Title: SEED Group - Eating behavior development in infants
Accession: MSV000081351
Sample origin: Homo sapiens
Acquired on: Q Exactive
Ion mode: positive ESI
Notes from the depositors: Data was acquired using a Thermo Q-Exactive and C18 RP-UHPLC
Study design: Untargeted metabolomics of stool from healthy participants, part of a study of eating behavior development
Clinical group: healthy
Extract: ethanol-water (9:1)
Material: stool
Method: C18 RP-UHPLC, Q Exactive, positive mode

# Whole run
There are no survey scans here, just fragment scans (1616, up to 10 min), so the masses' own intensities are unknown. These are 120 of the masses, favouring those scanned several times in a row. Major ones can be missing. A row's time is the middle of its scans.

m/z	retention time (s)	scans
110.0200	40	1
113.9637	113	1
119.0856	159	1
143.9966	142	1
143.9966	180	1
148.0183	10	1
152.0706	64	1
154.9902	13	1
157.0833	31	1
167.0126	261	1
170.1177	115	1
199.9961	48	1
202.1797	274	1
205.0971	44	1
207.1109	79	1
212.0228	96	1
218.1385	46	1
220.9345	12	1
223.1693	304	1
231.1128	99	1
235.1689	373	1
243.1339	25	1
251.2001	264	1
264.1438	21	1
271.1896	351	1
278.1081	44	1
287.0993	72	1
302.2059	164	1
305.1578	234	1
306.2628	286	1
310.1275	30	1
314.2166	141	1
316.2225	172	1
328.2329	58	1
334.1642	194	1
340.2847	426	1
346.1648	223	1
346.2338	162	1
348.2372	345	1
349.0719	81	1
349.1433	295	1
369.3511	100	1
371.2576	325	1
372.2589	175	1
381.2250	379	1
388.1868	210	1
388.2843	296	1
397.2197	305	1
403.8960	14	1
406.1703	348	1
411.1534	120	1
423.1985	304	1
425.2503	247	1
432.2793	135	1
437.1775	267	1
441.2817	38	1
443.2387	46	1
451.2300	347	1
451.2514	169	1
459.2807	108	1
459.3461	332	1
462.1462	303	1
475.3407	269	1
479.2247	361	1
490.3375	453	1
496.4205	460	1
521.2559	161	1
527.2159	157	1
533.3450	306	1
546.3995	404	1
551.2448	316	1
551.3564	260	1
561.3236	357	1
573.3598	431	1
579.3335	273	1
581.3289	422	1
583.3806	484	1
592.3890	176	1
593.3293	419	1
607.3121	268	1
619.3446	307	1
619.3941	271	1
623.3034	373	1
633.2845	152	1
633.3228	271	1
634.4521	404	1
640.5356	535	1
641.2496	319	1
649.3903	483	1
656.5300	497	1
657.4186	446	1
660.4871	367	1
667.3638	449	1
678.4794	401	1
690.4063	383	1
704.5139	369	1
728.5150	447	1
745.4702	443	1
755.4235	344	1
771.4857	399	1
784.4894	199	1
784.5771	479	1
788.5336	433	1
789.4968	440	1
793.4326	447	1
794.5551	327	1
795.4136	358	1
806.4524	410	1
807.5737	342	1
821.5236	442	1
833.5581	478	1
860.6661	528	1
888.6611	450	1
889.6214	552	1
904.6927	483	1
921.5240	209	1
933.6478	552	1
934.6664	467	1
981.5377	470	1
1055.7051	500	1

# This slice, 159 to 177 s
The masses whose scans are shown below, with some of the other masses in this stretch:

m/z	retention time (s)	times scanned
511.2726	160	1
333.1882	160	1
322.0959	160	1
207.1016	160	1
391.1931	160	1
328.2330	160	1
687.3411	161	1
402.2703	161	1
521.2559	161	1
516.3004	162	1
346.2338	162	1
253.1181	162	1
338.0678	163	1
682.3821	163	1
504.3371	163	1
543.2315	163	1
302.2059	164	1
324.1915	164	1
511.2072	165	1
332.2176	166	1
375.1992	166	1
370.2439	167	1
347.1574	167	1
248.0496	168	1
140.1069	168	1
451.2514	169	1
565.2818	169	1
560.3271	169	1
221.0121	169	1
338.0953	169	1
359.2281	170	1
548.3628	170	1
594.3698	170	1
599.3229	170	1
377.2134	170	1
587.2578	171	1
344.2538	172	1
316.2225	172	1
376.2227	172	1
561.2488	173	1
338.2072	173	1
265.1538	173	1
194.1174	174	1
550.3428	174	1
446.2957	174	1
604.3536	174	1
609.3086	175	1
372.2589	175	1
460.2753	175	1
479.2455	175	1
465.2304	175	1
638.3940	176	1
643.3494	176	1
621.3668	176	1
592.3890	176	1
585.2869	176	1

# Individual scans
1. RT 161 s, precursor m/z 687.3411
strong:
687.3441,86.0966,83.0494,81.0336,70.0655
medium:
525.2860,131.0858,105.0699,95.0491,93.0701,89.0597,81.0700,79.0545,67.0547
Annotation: Small ions: 131.0858 C10H11+, 105.0699 C8H9+, 95.0491 C6H7O+, 93.0701 C7H9+, 89.0597 C4H9O2+, 86.0966 C5H12N+, 83.0494 C5H7O+, 81.0700 C6H9+, 81.0336 C5H5O+, 79.0545 C6H7+, 70.0655 C4H8N+, 67.0547 C5H7+. Commonly read as 89.0597 (polyethylene glycol unit), 86.0966 (leucine or isoleucine immonium), 70.0655 (proline immonium), though other structures fit. Formula: undetermined. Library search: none.

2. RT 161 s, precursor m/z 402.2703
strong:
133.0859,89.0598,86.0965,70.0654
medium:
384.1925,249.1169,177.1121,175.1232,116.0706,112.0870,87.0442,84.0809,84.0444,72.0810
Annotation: Tentative composition C17H40NO9+. A better scan would help confirm this.
Peak assignments:
87.0442 C4H7O2+
89.0598 C4H9O2+
177.1121 C8H17O4+

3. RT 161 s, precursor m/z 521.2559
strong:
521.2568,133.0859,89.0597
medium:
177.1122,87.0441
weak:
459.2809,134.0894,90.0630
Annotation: C22H42NaO12+; most likely C22H42O12 as [M+Na]+. No structure assigned. Another ion of the same compound would help confirm this.
Peak assignments:
87.0441 C4H7O2+
89.0597 C4H9O2+
177.1122 C8H17O4+
521.2568 C22H42NaO12+ precursor

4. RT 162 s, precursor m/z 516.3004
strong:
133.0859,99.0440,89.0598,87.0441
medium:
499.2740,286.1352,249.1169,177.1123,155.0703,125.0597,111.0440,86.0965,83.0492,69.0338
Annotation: Appears at about the same time as scan 3, and together they fit one molecule, C22H42O12, as [M+Na]+ there and [M+NH4]+ here. That would make the ion C22H46NO12+.
Chance of each structure for C22H42O12 [M+NH4]+:
OCCOCCOCCOCCOC1COC2C(OCCOCCOCCOCCO)COC12 0.28
O=C(CCCCC(=O)OCCOCCOCCOCCO)OCCOCCOCCOCCO 0.06
OCCOCCOCCOCCOCCOC1COC2C(OCCOCCOCCO)COC12 (in silico) 0.03
not listed 0.63
Peak assignments:
69.0338 C4H5O+
83.0492 C5H7O+
87.0441 C4H7O2+
89.0598 C4H9O2+
99.0440 C5H7O2+
111.0440 C6H7O2+
125.0597 C7H9O2+
155.0703 C8H11O3+
177.1123 C8H17O4+
499.2740 C22H43O12+ (loss of NH3)

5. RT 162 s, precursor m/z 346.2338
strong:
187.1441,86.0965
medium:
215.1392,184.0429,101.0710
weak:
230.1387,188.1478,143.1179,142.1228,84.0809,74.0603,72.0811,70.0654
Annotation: C16H32N3O5+; most likely C16H31N3O5 as [M+H]+. No structure assigned. Likely class: Polypeptides.
Chance of each structure for C16H31N3O5 [M+H]+:
Thr-Ile-Ile, CCC(C)C(NC(=O)C(NC(=O)C(N)C(C)O)C(C)CC)C(=O)O 0.13
Thr-Ile-Leu, CCC(C)C(NC(=O)C(N)C(C)O)C(=O)NC(CC(C)C)C(=O)O 0.07
Thr-Leu-Ile, CCC(C)C(NC(=O)C(CC(C)C)NC(=O)C(N)C(C)O)C(=O)O 0.05
not listed 0.75
Peak assignments:
70.0654 C4H8N+
72.0811 C4H10N+
74.0603 C3H8NO+
84.0809 C5H10N+
86.0965 C5H12N+
101.0710 C4H9N2O+
142.1228 C8H16NO+
143.1179 C7H15N2O+
187.1441 C9H19N2O2+ (loss of C7H13NO3)
215.1392 C10H19N2O3+ (loss of C6H13NO2)
230.1387 C11H20NO4+ (loss of C5H12N2O)

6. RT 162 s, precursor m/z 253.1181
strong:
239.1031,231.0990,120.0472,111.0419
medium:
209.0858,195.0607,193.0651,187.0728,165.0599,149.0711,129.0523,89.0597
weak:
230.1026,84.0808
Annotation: Small ions: 89.0597 C4H9O2+, 84.0808 C5H10N+. Commonly read as 89.0597 (polyethylene glycol unit), though other structures fit. Formula: undetermined. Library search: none.

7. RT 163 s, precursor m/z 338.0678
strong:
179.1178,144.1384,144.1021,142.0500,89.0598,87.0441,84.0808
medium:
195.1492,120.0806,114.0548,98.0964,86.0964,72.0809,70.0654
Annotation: Small ions: 142.0500 C6H8NO3+, 120.0806 C8H10N+, 114.0548 C5H8NO2+, 98.0964 C6H12N+, 89.0598 C4H9O2+, 87.0441 C4H7O2+, 86.0964 C5H12N+, 84.0808 C5H10N+, 72.0809 C4H10N+, 70.0654 C4H8N+. Commonly read as 120.0806 (phenylalanine immonium), 89.0598 (polyethylene glycol unit), 86.0964 (leucine or isoleucine immonium), though other structures fit. Formula: undetermined. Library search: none.

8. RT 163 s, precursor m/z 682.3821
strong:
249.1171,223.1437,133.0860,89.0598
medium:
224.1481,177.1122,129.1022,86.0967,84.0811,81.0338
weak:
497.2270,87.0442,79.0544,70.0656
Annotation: Tentative composition C28H60NO17+.
Peak assignments:
79.0544 C6H7+
81.0338 C5H5O+
87.0442 C4H7O2+
89.0598 C4H9O2+
177.1122 C8H17O4+

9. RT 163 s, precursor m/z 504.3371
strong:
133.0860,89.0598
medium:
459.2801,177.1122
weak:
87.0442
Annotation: [M+NH4]+ of C22H46O11; best candidate, uncertain: CCOCCOCCOCCOCCOCCOCCOCCOCCOCCOCCO. Likely class: Organooxygen compounds.
Chance of each structure for C22H46O11 [M+NH4]+:
CCOCCOCCOCCOCCOCCOCCOCCOCCOCCOCCO 0.64
OCCOCCOCCOCCOCCCCOCCOCCOCCOCCOCCO 0.03
not listed 0.33
Peak assignments:
87.0442 C4H7O2+
89.0598 C4H9O2+
177.1122 C8H17O4+
459.2801 C20H43O11+ (loss of C2H7N)

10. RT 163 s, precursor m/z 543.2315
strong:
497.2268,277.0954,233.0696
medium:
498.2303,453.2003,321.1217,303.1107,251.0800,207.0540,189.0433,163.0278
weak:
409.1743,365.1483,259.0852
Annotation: Tentative composition C26H36N2NaO9+. Another ion of the same compound would help confirm this.
Peak assignments:
189.0433 C11H6N2Na+
277.0954 C15H14N2NaO2+
303.1107 C17H16N2NaO2+
321.1217 C17H18N2NaO3+
365.1483 C19H22N2NaO4+ (loss of C7H14O5)
497.2268 C25H34N2NaO7+ (loss of CH2O2)

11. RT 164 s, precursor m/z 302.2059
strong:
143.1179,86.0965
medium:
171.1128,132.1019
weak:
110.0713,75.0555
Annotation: C14H28N3O4+; most likely C14H27N3O4 as [M+H]+. No structure assigned.
Chance of each structure for C14H27N3O4 [M+H]+:
Gly-Ile-Ile, CCC(C)C(NC(=O)C(NC(=O)CN)C(C)CC)C(=O)O 0.17
Gly-Leu-Ile, CCC(C)C(NC(=O)C(CC(C)C)NC(=O)CN)C(=O)O 0.05
Gly-Ile-Leu, CCC(C)C(NC(=O)CN)C(=O)NC(CC(C)C)C(=O)O 0.04
not listed 0.74
Peak assignments:
75.0555 C2H7N2O+
86.0965 C5H12N+
110.0713 C5H8N3+ (loss of C9H20O4)
132.1019 C6H14NO2+ (loss of C8H14N2O2)
143.1179 C7H15N2O+ (loss of C7H13NO3)
171.1128 C8H15N2O2+ (loss of C6H13NO2)

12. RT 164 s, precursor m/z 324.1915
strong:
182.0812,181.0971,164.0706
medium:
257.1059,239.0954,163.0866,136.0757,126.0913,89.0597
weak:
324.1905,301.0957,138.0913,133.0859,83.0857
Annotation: Tentative composition C16H26N3O4+.
Peak assignments:
83.0857 C6H11+
126.0913 C7H12NO+ (loss of C9H14N2O3)
136.0757 C8H10NO+ (loss of C8H16N2O3)
138.0913 C8H12NO+ (loss of C8H14N2O3)
163.0866 C9H11N2O+ (loss of C7H15NO3)
164.0706 C9H10NO2+ (loss of C7H16N2O2)
181.0971 C9H13N2O2+ (loss of C7H13NO2)
182.0812 C9H12NO3+ (loss of C7H14N2O)
324.1905 C16H26N3O4+ precursor

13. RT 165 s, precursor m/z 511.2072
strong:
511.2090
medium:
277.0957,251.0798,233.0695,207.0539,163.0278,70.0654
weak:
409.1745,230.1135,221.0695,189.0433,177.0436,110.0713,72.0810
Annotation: Small ions: 72.0810 C4H10N+, 70.0654 C4H8N+. Commonly read as 70.0654 (proline immonium), though other structures fit. Formula: undetermined. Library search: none.

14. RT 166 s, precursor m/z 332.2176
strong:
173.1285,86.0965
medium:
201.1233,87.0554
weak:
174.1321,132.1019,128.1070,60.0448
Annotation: C15H30N3O5+; most likely C15H29N3O5 as [M+H]+. No structure assigned. Likely class: Carboxylic acids and derivatives.
Chance of each structure for C15H29N3O5 [M+H]+:
Ser-Ile-Ile, CCC(C)C(NC(=O)C(NC(=O)C(N)CO)C(C)CC)C(=O)O 0.16
Ser-Ile-Leu, CCC(C)C(NC(=O)C(N)CO)C(=O)NC(CC(C)C)C(=O)O 0.10
Ser-Leu-Leu, CC(C)CC(NC(=O)C(CC(C)C)NC(=O)C(N)CO)C(=O)O 0.04
Ser-Leu-Ile, CCC(C)C(NC(=O)C(CC(C)C)NC(=O)C(N)CO)C(=O)O 0.04
not listed 0.66
Peak assignments:
60.0448 C2H6NO+
86.0965 C5H12N+
87.0554 C3H7N2O+
128.1070 C7H14NO+
132.1019 C6H14NO2+
173.1285 C8H17N2O2+ (loss of C7H13NO3)
201.1233 C9H17N2O3+ (loss of C6H13NO2)

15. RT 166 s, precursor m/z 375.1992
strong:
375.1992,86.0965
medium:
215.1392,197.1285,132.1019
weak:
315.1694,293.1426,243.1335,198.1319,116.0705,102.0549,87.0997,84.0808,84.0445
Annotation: Small ions: 132.1019 C6H14NO2+, 116.0705 C5H10NO2+, 102.0549 C4H8NO2+, 86.0965 C5H12N+, 84.0808 C5H10N+, 84.0445 C4H6NO+. Commonly read as 86.0965 (leucine or isoleucine immonium), though other structures fit. Formula: undetermined. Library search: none.

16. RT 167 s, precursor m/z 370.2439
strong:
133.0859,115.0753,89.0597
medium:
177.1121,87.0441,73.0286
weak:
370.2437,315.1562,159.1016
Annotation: C16H36NO8+; most likely C16H32O8 as [M+NH4]+. No structure assigned.
Peak assignments:
73.0286 C3H5O2+
87.0441 C4H7O2+
89.0597 C4H9O2+
115.0753 C6H11O2+
159.1016 C8H15O3+
177.1121 C8H17O4+ (loss of C8H19NO4)
370.2437 C16H36NO8+ precursor

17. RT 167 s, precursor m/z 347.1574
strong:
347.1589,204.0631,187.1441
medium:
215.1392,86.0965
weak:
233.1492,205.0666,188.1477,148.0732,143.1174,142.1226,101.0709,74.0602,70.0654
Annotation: Small ions: 142.1226 C8H16NO+, 101.0709 C4H9N2O+, 86.0965 C5H12N+, 74.0602 C3H8NO+, 70.0654 C4H8N+. Formula candidates: C16H24N2NaO5+ 0.14. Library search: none.

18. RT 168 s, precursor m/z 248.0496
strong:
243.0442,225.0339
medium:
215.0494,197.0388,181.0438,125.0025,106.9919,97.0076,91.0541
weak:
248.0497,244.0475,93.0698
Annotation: Small ions: 93.0698 C7H9+, 91.0541 C7H7+. Commonly read as 91.0541 (benzyl or tropylium), though other structures fit. Formula: undetermined. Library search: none.

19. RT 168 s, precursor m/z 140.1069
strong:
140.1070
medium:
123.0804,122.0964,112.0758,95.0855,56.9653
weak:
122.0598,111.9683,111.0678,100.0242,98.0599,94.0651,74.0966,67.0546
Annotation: The ion is C8H14NO+.
Peak assignments:
67.0546 C5H7+ (loss of C3H7NO)
74.0966 C4H12N+ (loss of C4H2O)
94.0651 C6H8N+ (loss of C2H6O)
95.0855 C7H11+ (loss of CH3NO)
98.0599 C5H8NO+ (loss of C3H6)
112.0758 C6H10NO+ (loss of C2H4)
122.0964 C8H12N+ (loss of H2O)
123.0804 C8H11O+ (loss of NH3)
140.1070 C8H14NO+ precursor

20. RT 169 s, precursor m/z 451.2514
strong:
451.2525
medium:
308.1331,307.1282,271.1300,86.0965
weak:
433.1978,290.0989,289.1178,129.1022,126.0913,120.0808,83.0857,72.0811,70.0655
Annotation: Small ions: 129.1022 C6H13N2O+, 126.0913 C7H12NO+, 120.0808 C8H10N+, 86.0965 C5H12N+, 83.0857 C6H11+, 72.0811 C4H10N+, 70.0655 C4H8N+. Commonly read as 120.0808 (phenylalanine immonium), 86.0965 (leucine or isoleucine immonium), 70.0655 (proline immonium), though other structures fit. Formula: undetermined. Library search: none.

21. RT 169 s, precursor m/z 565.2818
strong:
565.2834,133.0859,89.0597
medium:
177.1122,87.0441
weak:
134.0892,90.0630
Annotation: C24H46NaO13+; most likely C24H46O13 as [M+Na]+. No structure assigned. Another ion of the same compound would help confirm this.
Peak assignments:
87.0441 C4H7O2+
89.0597 C4H9O2+
177.1122 C8H17O4+
565.2834 C24H46NaO13+ precursor

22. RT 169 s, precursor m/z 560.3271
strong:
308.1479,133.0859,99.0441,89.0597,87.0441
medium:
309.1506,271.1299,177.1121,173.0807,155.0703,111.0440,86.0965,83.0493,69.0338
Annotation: Appears at about the same time as scan 21, and together they fit one molecule, C24H46O13, as [M+Na]+ there and [M+NH4]+ here. The ion is then C24H50NO13+.
Peak assignments:
69.0338 C4H5O+
83.0493 C5H7O+
87.0441 C4H7O2+
89.0597 C4H9O2+
99.0441 C5H7O2+
111.0440 C6H7O2+
155.0703 C8H11O3+
173.0807 C8H13O4+
177.1121 C8H17O4+
308.1479 C16H22NO5+

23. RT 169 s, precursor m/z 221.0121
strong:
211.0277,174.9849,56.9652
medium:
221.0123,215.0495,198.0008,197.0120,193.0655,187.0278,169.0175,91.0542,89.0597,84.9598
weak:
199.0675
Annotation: Likely calcium adduct ion: CaC9H9O4+.

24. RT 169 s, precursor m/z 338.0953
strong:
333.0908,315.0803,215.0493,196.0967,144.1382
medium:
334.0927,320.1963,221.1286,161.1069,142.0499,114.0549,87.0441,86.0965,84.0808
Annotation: Small ions: 142.0499 C6H8NO3+, 114.0549 C5H8NO2+, 87.0441 C4H7O2+, 86.0965 C5H12N+, 84.0808 C5H10N+. Commonly read as 86.0965 (leucine or isoleucine immonium), though other structures fit. Formula: undetermined. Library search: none.

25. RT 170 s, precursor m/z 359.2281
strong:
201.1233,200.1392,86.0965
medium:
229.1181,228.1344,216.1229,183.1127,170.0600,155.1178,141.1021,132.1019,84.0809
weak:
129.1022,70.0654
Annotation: [M+H]+ of C16H30N4O5; a weak lead is Asn-Leu-Ile, CCC(C)C(NC(=O)C(CC(C)C)NC(=O)C(N)CC(N)=O)C(=O)O or something close to it. Likely class: Polypeptides.
Peak assignments:
70.0654 C4H8N+
84.0809 C5H10N+
86.0965 C5H12N+
129.1022 C6H13N2O+
132.1019 C6H14NO2+
141.1021 C7H13N2O+
155.1178 C8H15N2O+
170.0600 C11H8NO+
183.1127 C9H15N2O2+ (loss of C7H16N2O3)
200.1392 C9H18N3O2+ (loss of C7H13NO3)
201.1233 C9H17N2O3+ (loss of C7H14N2O2)
216.1229 C10H18NO4+ (loss of C6H13N3O)
228.1344 C10H18N3O3+ (loss of C6H13NO2)
229.1181 C10H17N2O4+ (loss of C6H14N2O)

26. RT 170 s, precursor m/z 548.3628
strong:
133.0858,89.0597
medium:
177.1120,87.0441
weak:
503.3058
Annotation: C24H54NO12+; most likely C24H50O12 as [M+NH4]+. No structure assigned. Likely class: Organooxygen compounds.
Chance of each structure for C24H50O12 [M+NH4]+:
CCOCCOCCOCCOCCOCCOCCOCCOCCOCCOCCOCCO (in silico) 0.13
not listed 0.87
Peak assignments:
87.0441 C4H7O2+
89.0597 C4H9O2+
177.1120 C8H17O4+
503.3058 C22H47O12+ (loss of C2H7N)

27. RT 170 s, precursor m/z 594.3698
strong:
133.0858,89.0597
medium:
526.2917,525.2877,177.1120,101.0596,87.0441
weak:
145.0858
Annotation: C25H56NO14+; most likely C25H52O14 as [M+NH4]+. No structure assigned. Likely class: Glycerolipids.
Chance of each structure for C25H52O14 [M+NH4]+:
OCCOCCOCCOCCOCCOCCOCC(O)COCCOCCOCCOCCOCCO (in silico) 0.08
COC(O)COCCOCCOCCOCCOCCOCCOCCOCCOCCOCCOCCO 0.07
OCCOCCOCCOCCOCCOCCOCCOCCOCCOCCOCCOCC(O)CO (in silico) 0.04
not listed 0.81
Peak assignments:
87.0441 C4H7O2+
89.0597 C4H9O2+
101.0596 C5H9O2+
145.0858 C7H13O3+
177.1120 C8H17O4+

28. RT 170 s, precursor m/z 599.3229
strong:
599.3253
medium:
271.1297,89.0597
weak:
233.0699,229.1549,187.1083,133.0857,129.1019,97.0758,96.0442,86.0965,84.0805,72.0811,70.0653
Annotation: Elutes with scan 27, and the two masses fit one molecule, C25H52O14, as [M+NH4]+ there and [M+Na]+ here. Without that clue: Small ions: 97.0758 C5H9N2+, 89.0597 C4H9O2+, 86.0965 C5H12N+, 84.0805 C5H10N+, 72.0811 C4H10N+, 70.0653 C4H8N+. Commonly read as 89.0597 (polyethylene glycol unit), 86.0965 (leucine or isoleucine immonium), 84.0805 (lysine or pipecolate immonium), though other structures fit. Formula: undetermined. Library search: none.

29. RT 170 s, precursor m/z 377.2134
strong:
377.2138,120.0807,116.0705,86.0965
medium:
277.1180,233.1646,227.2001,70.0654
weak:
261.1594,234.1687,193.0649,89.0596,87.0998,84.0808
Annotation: Small ions: 120.0807 C8H10N+, 116.0705 C5H10NO2+, 89.0596 C4H9O2+, 86.0965 C5H12N+, 84.0808 C5H10N+, 70.0654 C4H8N+. Commonly read as 120.0807 (phenylalanine immonium), 86.0965 (leucine or isoleucine immonium), 70.0654 (proline immonium), though other structures fit. Formula: undetermined. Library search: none.

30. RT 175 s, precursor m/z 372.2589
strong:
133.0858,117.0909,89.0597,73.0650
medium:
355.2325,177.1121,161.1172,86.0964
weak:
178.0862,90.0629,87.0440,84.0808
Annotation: [M+NH4]+ of C16H34O8, probably CCOCCOCCOCCOCCOCCOCCOCCO. Likely class: Organooxygen compounds.
Chance of each structure for C16H34O8 [M+NH4]+:
CCOCCOCCOCCOCCOCCOCCOCCO 0.72
not listed 0.28
Peak assignments:
73.0650 C4H9O+
87.0440 C4H7O2+
89.0597 C4H9O2+
117.0909 C6H13O2+
161.1172 C8H17O3+
177.1121 C8H17O4+
178.0862 C10H12NO2+
355.2325 C16H35O8+ (loss of NH3)

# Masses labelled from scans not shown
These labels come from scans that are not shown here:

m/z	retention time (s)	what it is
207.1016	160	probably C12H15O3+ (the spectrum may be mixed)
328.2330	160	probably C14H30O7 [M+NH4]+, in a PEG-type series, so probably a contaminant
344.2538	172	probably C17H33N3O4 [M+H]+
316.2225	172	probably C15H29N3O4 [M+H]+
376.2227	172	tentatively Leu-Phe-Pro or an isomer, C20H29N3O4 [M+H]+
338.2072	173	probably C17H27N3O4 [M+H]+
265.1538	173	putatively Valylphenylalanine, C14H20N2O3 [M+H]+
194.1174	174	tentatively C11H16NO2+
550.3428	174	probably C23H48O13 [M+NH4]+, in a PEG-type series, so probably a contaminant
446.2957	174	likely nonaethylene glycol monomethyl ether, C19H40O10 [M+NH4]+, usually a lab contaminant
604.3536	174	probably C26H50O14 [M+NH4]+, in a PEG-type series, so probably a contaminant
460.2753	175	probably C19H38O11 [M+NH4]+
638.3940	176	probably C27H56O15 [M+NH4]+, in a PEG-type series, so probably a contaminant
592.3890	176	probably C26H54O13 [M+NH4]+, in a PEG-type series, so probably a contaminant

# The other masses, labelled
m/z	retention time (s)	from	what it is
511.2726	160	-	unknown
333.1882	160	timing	probably [M+Na]+ of the molecule that gives 328.2330 (C14H30O7), in a PEG-type series, so probably a contaminant
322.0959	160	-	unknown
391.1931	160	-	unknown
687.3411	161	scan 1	unknown
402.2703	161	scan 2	tentatively C17H40NO9+, in a PEG-type series, so probably a contaminant
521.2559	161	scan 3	probably C22H42O12 [M+Na]+
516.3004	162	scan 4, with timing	probably [M+NH4]+ of the molecule that gives 521.2559 (C22H42O12)
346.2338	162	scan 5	probably C16H31N3O5 [M+H]+
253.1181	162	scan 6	unknown
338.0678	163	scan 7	unknown
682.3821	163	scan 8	tentatively C28H60NO17+
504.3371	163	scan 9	tentatively CCOCCOCCOCCOCCOCCOCCOCCOCCOCCOCCO, C22H46O11 [M+NH4]+, usually a lab contaminant
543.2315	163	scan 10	tentatively C26H36N2NaO9+
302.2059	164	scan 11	probably C14H27N3O4 [M+H]+
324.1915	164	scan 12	tentatively C16H26N3O4+
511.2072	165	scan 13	unknown
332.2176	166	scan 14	probably C15H29N3O5 [M+H]+
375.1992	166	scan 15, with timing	probably [M+Na]+ of the molecule that gives 370.2439 (C16H32O8)
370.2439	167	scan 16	probably C16H32O8 [M+NH4]+
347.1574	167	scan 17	unknown
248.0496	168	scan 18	unknown
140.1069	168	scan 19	C8H14NO+
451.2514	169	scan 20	unknown
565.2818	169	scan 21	probably C24H46O13 [M+Na]+
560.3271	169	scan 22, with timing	probably [M+NH4]+ of the molecule that gives 565.2818 (C24H46O13)
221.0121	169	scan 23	probably a calcium adduct ion
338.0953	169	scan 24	unknown
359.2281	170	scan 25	tentatively Asn-Leu-Ile or an isomer, C16H30N4O5 [M+H]+
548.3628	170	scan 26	probably C24H50O12 [M+NH4]+, in a PEG-type series, so probably a contaminant
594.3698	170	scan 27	probably C25H52O14 [M+NH4]+, in a PEG-type series, so probably a contaminant
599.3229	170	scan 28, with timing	probably [M+Na]+ of the molecule that gives 594.3698 (C25H52O14), in a PEG-type series, so probably a contaminant
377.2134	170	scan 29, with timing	probably [M+Na]+ of the molecule that gives 372.2589 (likely CCOCCOCCOCCOCCOCCOCCOCCO), usually a lab contaminant
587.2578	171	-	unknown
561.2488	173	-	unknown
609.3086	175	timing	probably [M+Na]+ of the molecule that gives 604.3536 (C26H50O14), in a PEG-type series, so probably a contaminant
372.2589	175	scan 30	likely CCOCCOCCOCCOCCOCCOCCOCCO, C16H34O8 [M+NH4]+, usually a lab contaminant
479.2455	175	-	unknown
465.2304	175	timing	probably [M+Na]+ of the molecule that gives 460.2753 (C19H38O11)
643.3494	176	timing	probably [M+Na]+ of the molecule that gives 638.3940 (C27H56O15), in a PEG-type series, so probably a contaminant
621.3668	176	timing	probably [M+H]+ of the molecule that gives 638.3940 (C27H56O15), in a PEG-type series, so probably a contaminant
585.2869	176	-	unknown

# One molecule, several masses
- At 160 s, 2 masses probably come from one molecule, C14H30O7, in a PEG-type series, so probably a contaminant: 328.2330 [M+NH4]+ and 333.1882 [M+Na]+.
- At 161 s, 2 masses probably come from one molecule, C22H42O12: 521.2559 [M+Na]+ and 516.3004 [M+NH4]+.
- At 167 s, 2 masses probably come from one molecule, C16H32O8: 370.2439 [M+NH4]+ and 375.1992 [M+Na]+.
- At 169 s, 2 masses probably come from one molecule, C24H46O13: 565.2818 [M+Na]+ and 560.3271 [M+NH4]+.
- At 170 s, 2 masses probably come from one molecule, C25H52O14, in a PEG-type series, so probably a contaminant: 594.3698 [M+NH4]+ and 599.3229 [M+Na]+.
- At 174 s, 2 masses probably come from one molecule, C26H50O14, in a PEG-type series, so probably a contaminant: 604.3536 [M+NH4]+ and 609.3086 [M+Na]+.
- At 175 s, 2 masses probably come from one molecule, likely CCOCCOCCOCCOCCOCCOCCOCCO (C16H34O8), usually a lab contaminant: 372.2589 [M+NH4]+ and 377.2134 [M+Na]+.
- At 175 s, 2 masses probably come from one molecule, C19H38O11: 460.2753 [M+NH4]+ and 465.2304 [M+Na]+.
- At 176 s, 3 masses probably come from one molecule, C27H56O15, in a PEG-type series, so probably a contaminant: 638.3940 [M+NH4]+, 621.3668 [M+H]+ and 643.3494 [M+Na]+.